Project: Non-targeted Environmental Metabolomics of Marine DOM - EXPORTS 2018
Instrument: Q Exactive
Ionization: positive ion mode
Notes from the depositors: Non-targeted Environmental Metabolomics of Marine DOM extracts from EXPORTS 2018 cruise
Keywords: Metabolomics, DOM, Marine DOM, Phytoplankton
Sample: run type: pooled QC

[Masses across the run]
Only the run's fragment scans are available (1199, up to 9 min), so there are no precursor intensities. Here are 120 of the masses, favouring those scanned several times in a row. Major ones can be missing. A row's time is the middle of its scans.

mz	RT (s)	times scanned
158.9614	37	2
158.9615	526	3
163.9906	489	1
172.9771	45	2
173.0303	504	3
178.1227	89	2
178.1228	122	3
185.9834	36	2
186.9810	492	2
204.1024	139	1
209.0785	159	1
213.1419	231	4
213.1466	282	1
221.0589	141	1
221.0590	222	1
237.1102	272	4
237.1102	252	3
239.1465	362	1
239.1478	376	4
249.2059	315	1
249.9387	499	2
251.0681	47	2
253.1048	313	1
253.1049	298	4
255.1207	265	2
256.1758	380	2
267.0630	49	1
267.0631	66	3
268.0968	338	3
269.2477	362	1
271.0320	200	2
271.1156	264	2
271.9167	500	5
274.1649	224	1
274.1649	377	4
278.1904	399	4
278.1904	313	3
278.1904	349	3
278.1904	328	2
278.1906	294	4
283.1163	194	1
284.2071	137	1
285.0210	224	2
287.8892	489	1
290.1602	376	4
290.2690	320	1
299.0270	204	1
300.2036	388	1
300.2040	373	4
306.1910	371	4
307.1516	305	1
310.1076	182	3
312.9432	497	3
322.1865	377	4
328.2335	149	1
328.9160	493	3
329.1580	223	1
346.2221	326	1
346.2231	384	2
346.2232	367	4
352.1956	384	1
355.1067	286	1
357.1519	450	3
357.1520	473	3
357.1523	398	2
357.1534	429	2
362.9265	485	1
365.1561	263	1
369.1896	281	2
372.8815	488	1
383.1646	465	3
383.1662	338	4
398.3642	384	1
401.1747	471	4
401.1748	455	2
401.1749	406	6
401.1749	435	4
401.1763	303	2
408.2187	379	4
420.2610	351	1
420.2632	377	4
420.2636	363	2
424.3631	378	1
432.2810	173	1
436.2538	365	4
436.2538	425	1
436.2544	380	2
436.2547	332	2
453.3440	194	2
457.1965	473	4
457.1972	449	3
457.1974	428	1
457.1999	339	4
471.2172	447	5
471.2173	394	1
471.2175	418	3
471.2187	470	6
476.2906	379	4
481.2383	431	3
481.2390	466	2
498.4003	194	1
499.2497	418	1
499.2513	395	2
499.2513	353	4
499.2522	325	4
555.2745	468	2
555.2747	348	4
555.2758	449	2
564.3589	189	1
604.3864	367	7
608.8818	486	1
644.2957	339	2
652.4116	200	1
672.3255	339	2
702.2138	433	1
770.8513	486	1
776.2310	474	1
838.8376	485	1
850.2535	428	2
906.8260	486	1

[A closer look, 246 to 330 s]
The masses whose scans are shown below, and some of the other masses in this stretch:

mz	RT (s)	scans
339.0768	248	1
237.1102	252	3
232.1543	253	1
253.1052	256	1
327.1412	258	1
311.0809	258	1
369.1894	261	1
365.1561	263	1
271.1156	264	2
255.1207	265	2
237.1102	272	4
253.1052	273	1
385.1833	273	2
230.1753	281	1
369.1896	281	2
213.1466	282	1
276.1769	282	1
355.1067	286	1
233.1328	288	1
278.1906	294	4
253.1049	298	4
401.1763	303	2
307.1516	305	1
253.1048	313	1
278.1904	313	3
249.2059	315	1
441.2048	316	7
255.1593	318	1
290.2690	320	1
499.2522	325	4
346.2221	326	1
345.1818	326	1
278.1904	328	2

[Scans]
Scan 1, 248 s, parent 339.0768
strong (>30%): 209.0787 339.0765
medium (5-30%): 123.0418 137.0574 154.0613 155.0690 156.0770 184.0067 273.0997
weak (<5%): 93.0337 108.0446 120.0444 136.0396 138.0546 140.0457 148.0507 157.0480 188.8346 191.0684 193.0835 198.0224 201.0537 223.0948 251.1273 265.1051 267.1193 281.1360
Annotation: Tentatively COc1cc(NS(=O)(=O)c2ccc(NC=O)cc2)nc(OC)n1 or a related isomer (C13H14N4O5S, [M+H]+). Likely class: Benzene and substituted derivatives.
Ranked candidates for C13H14N4O5S [M+H]+: COc1cc(NS(=O)(=O)c2ccc(NC=O)cc2)nc(OC)n1, p=0.35 | COc1cc(OC)nc(NS(=O)(=O)c2ccc(NC=O)cc2)n1 (in silico), p=0.05 | other, p=0.60
Annotated peaks: m/z 93.0337 C6H5O+ | m/z 108.0446 C6H6NO+ | m/z 120.0444 C7H6NO+ | m/z 136.0396 C7H6NO2+ | m/z 138.0546 C7H8NO2+ | m/z 140.0457 C5H6N3O2+ | m/z 148.0507 C7H6N3O+ | m/z 154.0613 C6H8N3O2+ | m/z 155.0690 C6H9N3O2+• | m/z 156.0770 C6H10N3O2+ | m/z 184.0067 C7H6NO3S+ | m/z 191.0684 C9H9N3O2+• | m/z 198.0224 C8H8NO3S+ | m/z 209.0787 C9H11N3O3+• | m/z 265.1051 C12H15N3O4+• | m/z 339.0765 C13H15N4O5S+ (precursor)

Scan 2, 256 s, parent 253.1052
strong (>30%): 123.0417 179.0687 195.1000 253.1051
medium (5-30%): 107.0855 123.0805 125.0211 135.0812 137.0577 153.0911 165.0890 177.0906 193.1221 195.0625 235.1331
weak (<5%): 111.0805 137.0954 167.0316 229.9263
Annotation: Ion C11H18NaO5+, likely [M+Na]+ of C11H18O5; structure open.
Annotated peaks: m/z 107.0855 C8H11+ | m/z 111.0805 C7H11O+ | m/z 125.0211 C4H6NaO3+ | m/z 135.0812 C9H11O+ | m/z 137.0954 C9H13O+ | m/z 153.0911 C9H13O2+ | m/z 165.0890 C8H14NaO2+ loss of C3H4O3 | m/z 167.0316 C6H8NaO4+ loss of C5H10O | m/z 177.0906 C11H13O2+ | m/z 195.0625 C8H12NaO4+ loss of C3H6O | m/z 195.1000 C9H16NaO3+ loss of C2H2O2 | m/z 253.1051 C11H18NaO5+ (precursor)

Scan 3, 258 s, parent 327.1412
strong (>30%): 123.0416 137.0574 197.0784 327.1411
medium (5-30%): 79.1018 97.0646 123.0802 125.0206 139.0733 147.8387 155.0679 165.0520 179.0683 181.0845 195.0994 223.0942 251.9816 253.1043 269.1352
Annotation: Ion C14H24NaO7+, likely [M+Na]+ of C14H24O7; structure open.
Annotated peaks: m/z 97.0646 C6H9O+ | m/z 125.0206 C4H6NaO3+ | m/z 139.0733 C6H12NaO2+ | m/z 155.0679 C6H12NaO3+ | m/z 165.0520 C7H10NaO3+ | m/z 181.0845 C8H14NaO3+ | m/z 195.0994 C9H16NaO3+ | m/z 197.0784 C8H14NaO4+ | m/z 223.0942 C10H16NaO4+ | m/z 253.1043 C11H18NaO5+ loss of C3H6O2 | m/z 269.1352 C12H22NaO5+ loss of C2H2O2 | m/z 327.1411 C14H24NaO7+ (precursor)

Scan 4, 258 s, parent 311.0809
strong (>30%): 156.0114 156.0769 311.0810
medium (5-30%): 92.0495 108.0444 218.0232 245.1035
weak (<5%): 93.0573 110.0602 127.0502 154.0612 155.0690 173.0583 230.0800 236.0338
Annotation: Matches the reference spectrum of Sulfadimethoxine. Formula C12H14N4O4S, ion [M+H]+, structure COc1cc(NS(=O)(=O)c2ccc(N)cc2)nc(OC)n1. Belongs to Benzenoids / Benzene and substituted derivatives.
Annotated peaks: m/z 92.0495 C6H6N+ (piece *c1ccc(N)cc1) | m/z 108.0444 C6H6NO+ | m/z 110.0602 C6H8NO+ | m/z 127.0502 C5H7N2O2+ | m/z 154.0612 C6H8N3O2+ (piece *Nc1cc(OC)nc(OC)n1) | m/z 156.0114 C6H6NO2S+ (piece *S(=O)(=O)c1ccc(N)cc1) | m/z 156.0769 C6H10N3O2+ (piece *Nc1cc(OC)nc(OC)n1) | m/z 218.0232 C6H8N3O4S+ (piece *S(=O)(=O)Nc1cc(OC)nc(OC)n1) | m/z 245.1035 C12H13N4O2+ loss of H2O2S | m/z 311.0810 C12H15N4O4S+ (precursor)

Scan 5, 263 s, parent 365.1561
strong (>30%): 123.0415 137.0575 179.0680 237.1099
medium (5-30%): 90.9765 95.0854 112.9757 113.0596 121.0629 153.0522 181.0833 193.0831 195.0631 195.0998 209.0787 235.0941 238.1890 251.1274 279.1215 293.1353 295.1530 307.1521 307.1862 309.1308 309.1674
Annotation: Low-mass fragments fit 113.0596 C6H9O2+, 95.0854 C7H11+.

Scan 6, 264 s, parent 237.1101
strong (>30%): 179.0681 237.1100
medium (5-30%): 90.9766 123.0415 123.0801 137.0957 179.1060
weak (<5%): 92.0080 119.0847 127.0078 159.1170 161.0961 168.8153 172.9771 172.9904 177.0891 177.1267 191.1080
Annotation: Ion C11H18NaO4+, likely [M+Na]+ of C11H18O4; structure open.
Annotated peaks: m/z 119.0847 C9H11+ | m/z 137.0957 C9H13O+ | m/z 161.0961 C11H13O+ | m/z 177.0891 C9H14NaO2+ loss of C2H4O2 | m/z 179.1060 C11H15O2+ | m/z 237.1100 C11H18NaO4+ (precursor)

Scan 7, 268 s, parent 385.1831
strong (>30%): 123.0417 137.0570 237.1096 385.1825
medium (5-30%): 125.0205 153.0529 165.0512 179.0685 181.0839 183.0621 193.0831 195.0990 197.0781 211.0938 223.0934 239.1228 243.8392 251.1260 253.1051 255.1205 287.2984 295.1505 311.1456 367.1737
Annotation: Tentative composition C17H30NaO8+.
Annotated peaks: m/z 125.0205 C4H6NaO3+ | m/z 153.0529 C6H10NaO3+ | m/z 181.0839 C8H14NaO3+ | m/z 183.0621 C7H12NaO4+ | m/z 193.0831 C9H14NaO3+ | m/z 195.0990 C9H16NaO3+ | m/z 197.0781 C8H14NaO4+ | m/z 211.0938 C9H16NaO4+ | m/z 223.0934 C10H16NaO4+ | m/z 237.1096 C11H18NaO4+ | m/z 251.1260 C12H20NaO4+ | m/z 253.1051 C11H18NaO5+ | m/z 255.1205 C11H20NaO5+ | m/z 311.1456 C14H24NaO6+ loss of C3H6O2 | m/z 367.1737 C17H28NaO7+ loss of H2O | m/z 385.1825 C17H30NaO8+ (precursor)

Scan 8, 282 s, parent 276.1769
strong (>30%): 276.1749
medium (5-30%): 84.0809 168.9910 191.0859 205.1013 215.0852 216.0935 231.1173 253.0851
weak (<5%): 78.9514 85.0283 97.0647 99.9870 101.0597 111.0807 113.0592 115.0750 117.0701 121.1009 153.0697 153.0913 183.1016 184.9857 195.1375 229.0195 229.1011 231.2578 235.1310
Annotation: Low-mass fragments fit 121.1009 C9H13+, 117.0701 C9H9+, 84.0809 C5H10N+. Often a marker: 84.0809 (lysine or pipecolate immonium); isomers are possible.

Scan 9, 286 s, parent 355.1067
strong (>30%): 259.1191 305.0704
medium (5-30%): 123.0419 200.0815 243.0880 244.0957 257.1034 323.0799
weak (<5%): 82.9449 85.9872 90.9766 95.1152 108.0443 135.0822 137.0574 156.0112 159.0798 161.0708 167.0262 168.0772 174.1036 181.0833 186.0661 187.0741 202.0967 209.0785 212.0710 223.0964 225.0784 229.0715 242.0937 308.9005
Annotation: Ion C14H19N4O5S+, likely [M+H]+ of C14H18N4O5S; structure open.
Annotated peaks: m/z 168.0772 C7H10N3O2+ | m/z 186.0661 C10H8N3O+ | m/z 200.0815 C11H10N3O+ | m/z 243.0880 C12H11N4O2+ | m/z 244.0957 C12H12N4O2+• | m/z 257.1034 C13H13N4O2+ | m/z 259.1191 C13H15N4O2+ loss of CH4O3S | m/z 305.0704 C13H13N4O3S+ | m/z 323.0799 C13H15N4O4S+ loss of CH4O

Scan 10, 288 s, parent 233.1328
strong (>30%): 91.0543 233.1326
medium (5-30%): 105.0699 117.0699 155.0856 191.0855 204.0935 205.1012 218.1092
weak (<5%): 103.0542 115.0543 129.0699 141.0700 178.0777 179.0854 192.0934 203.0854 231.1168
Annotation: Ion formula C18H17+; adduct and structure open.
Annotated peaks: m/z 91.0543 C7H7+ | m/z 105.0699 C8H9+ | m/z 117.0699 C9H9+ | m/z 129.0699 C10H9+ | m/z 155.0856 C12H11+ loss of C6H6 | m/z 191.0855 C15H11+ loss of C3H6 | m/z 203.0854 C16H11+ loss of C2H6 | m/z 204.0935 C16H12+• | m/z 205.1012 C16H13+ loss of C2H4 | m/z 218.1092 C17H14+• | m/z 233.1326 C18H17+ (precursor)

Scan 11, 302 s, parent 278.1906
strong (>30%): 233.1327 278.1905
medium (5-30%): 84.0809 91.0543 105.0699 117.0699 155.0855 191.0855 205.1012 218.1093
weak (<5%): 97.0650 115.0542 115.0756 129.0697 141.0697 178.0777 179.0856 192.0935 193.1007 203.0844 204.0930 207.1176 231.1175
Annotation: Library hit: Amitriptyline; C20H23N; [M+H]+; CN(C)CCC=C1c2ccccc2CCc2ccccc21. A positional isomer or stereoisomer could give the same spectrum. (Benzenoids / Dibenzocycloheptenes).
Annotated peaks: m/z 84.0809 C5H10N+ | m/z 91.0543 C7H7+ benzyl/tropylium | m/z 105.0699 C8H9+ | m/z 115.0542 C9H7+ | m/z 117.0699 C9H9+ | m/z 129.0697 C10H9+ | m/z 141.0697 C11H9+ | m/z 155.0855 C12H11+ | m/z 179.0856 C14H11+ loss of C6H13N | m/z 191.0855 C15H11+ loss of C5H13N | m/z 193.1007 C15H13+ loss of C5H11N | m/z 205.1012 C16H13+ (piece *C=C1c2ccccc2CCc2ccccc21) | m/z 207.1176 C16H15+ (piece *C=C1c2ccccc2CCc2ccccc21) | m/z 218.1093 C17H14+• | m/z 233.1327 C18H17+ loss of C2H7N | m/z 278.1905 C20H24N+ (precursor)

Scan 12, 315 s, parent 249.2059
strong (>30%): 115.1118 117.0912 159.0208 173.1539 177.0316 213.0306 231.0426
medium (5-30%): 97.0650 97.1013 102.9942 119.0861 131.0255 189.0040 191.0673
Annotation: Ion C13H29O4+, likely [M+H]+ of C13H28O4; structure open.

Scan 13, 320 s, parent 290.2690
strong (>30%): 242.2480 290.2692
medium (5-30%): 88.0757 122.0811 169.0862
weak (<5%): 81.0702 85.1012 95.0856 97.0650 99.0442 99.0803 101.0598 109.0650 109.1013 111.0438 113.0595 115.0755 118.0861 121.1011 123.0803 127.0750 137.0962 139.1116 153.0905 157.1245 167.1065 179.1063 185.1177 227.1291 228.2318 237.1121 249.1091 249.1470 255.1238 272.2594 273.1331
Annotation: Ion C16H36NO3+, likely [M+H]+ of C16H35NO3; structure open.
Ranked candidates for C16H32O3 [M+NH4]+: 16-hydroxypalmitic acid, O=C(O)CCCCCCCCCCCCCCCO, p=0.10 | hydroxyhexadecanoate, CCCCCCCCCCCCCCC(O)C(=O)O, p=0.04 | other, p=0.86
Annotated peaks: m/z 88.0757 C4H10NO+ | m/z 95.0856 C7H11+ | m/z 97.0650 C6H9O+ | m/z 99.0442 C5H7O2+ | m/z 99.0803 C6H11O+ | m/z 101.0598 C5H9O2+ | m/z 109.0650 C7H9O+ | m/z 113.0595 C6H9O2+ | m/z 115.0755 C6H11O2+ | m/z 118.0861 C5H12NO2+ | m/z 121.1011 C9H13+ | m/z 122.0811 C4H12NO3+ | m/z 127.0750 C7H11O2+ | m/z 137.0962 C9H13O+ | m/z 139.1116 C9H15O+ | m/z 242.2480 C15H32NO+ loss of CH4O2 | m/z 272.2594 C16H34NO2+ loss of H2O | m/z 290.2692 C16H36NO3+ (precursor)

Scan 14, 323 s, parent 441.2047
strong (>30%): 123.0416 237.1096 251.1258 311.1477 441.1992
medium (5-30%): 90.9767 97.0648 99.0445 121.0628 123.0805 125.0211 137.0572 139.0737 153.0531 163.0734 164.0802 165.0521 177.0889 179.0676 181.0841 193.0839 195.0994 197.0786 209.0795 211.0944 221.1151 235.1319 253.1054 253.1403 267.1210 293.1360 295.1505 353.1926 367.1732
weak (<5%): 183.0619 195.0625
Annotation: Probably not a sample metabolite as such: magnesium adduct ion, MgC17H34N2O8Na+.

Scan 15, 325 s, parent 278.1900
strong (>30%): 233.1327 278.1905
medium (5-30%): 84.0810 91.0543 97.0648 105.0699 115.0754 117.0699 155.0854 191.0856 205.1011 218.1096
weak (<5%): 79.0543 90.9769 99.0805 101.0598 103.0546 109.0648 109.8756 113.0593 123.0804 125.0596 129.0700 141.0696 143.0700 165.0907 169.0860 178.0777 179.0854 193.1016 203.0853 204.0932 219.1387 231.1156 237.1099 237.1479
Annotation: Ion formula C20H24N+; adduct and structure open. Likely class: Dibenzocycloheptenes.
Annotated peaks: m/z 84.0810 C5H10N+ | m/z 91.0543 C7H7+ | m/z 105.0699 C8H9+ | m/z 117.0699 C9H9+ | m/z 129.0700 C10H9+ | m/z 155.0854 C12H11+ | m/z 179.0854 C14H11+ loss of C6H13N | m/z 191.0856 C15H11+ loss of C5H13N | m/z 193.1016 C15H13+ loss of C5H11N | m/z 205.1011 C16H13+ loss of C4H11N | m/z 218.1096 C17H14+• | m/z 233.1327 C18H17+ loss of C2H7N | m/z 278.1905 C20H24N+ (precursor)

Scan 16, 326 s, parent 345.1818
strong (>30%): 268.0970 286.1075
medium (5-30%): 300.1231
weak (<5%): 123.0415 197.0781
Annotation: Tentative composition C19H25N2O4+.
Ranked candidates for C19H21NO4 [M+NH4]+: CCCOC(=O)c1cccc(N2C(=O)C3C4CCC(C4)C3C2=O)c1, p=0.12 | CC(C)OC(=O)c1cccc(N2C(=O)C3C4CCC(C4)C3C2=O)c1, p=0.08 | CC(C)OC(=O)c1cc2cc3c4c(c2oc1=O)CCCN4CCC3, p=0.04 | other, p=0.76
Annotated peaks: m/z 268.0970 C16H14NO3+ | m/z 286.1075 C16H16NO4+ loss of C3H9N | m/z 300.1231 C17H18NO4+ loss of C2H7N

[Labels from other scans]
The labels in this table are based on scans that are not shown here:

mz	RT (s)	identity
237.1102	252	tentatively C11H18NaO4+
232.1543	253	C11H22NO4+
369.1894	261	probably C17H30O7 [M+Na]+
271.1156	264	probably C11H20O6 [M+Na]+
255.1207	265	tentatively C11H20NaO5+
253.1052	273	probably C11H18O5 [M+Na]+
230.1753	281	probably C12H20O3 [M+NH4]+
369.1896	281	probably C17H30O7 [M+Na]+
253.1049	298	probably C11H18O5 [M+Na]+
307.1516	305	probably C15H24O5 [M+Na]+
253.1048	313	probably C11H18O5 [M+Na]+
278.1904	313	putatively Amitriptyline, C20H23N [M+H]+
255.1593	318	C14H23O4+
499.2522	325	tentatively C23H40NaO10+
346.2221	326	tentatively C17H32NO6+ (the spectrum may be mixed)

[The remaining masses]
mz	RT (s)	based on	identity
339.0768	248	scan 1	tentatively COc1cc(NS(=O)(=O)c2ccc(NC=O)cc2)nc(OC)n1 or an isomer, C13H14N4O5S [M+H]+
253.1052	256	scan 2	probably C11H18O5 [M+Na]+
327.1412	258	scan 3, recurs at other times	probably C14H24O7 [M+Na]+ (perhaps background, or a peak's tail)
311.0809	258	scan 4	putatively Sulfadimethoxine, C12H14N4O4S [M+H]+, often an added standard
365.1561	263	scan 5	unknown
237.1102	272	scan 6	probably C11H18O4 [M+Na]+
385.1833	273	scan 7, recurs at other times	tentatively C17H30NaO8+ (perhaps background, or a peak's tail)
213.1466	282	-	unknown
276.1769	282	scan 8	unknown
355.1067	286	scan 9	probably C14H18N4O5S [M+H]+
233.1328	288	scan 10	C18H17+
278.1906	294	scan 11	putatively Amitriptyline, C20H23N [M+H]+
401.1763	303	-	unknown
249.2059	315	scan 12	probably C13H28O4 [M+H]+
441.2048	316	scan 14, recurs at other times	probably a magnesium adduct ion (perhaps background, or a peak's tail)
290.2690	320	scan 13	probably C16H35NO3 [M+H]+
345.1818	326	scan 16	tentatively C19H25N2O4+
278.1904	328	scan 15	C20H24N+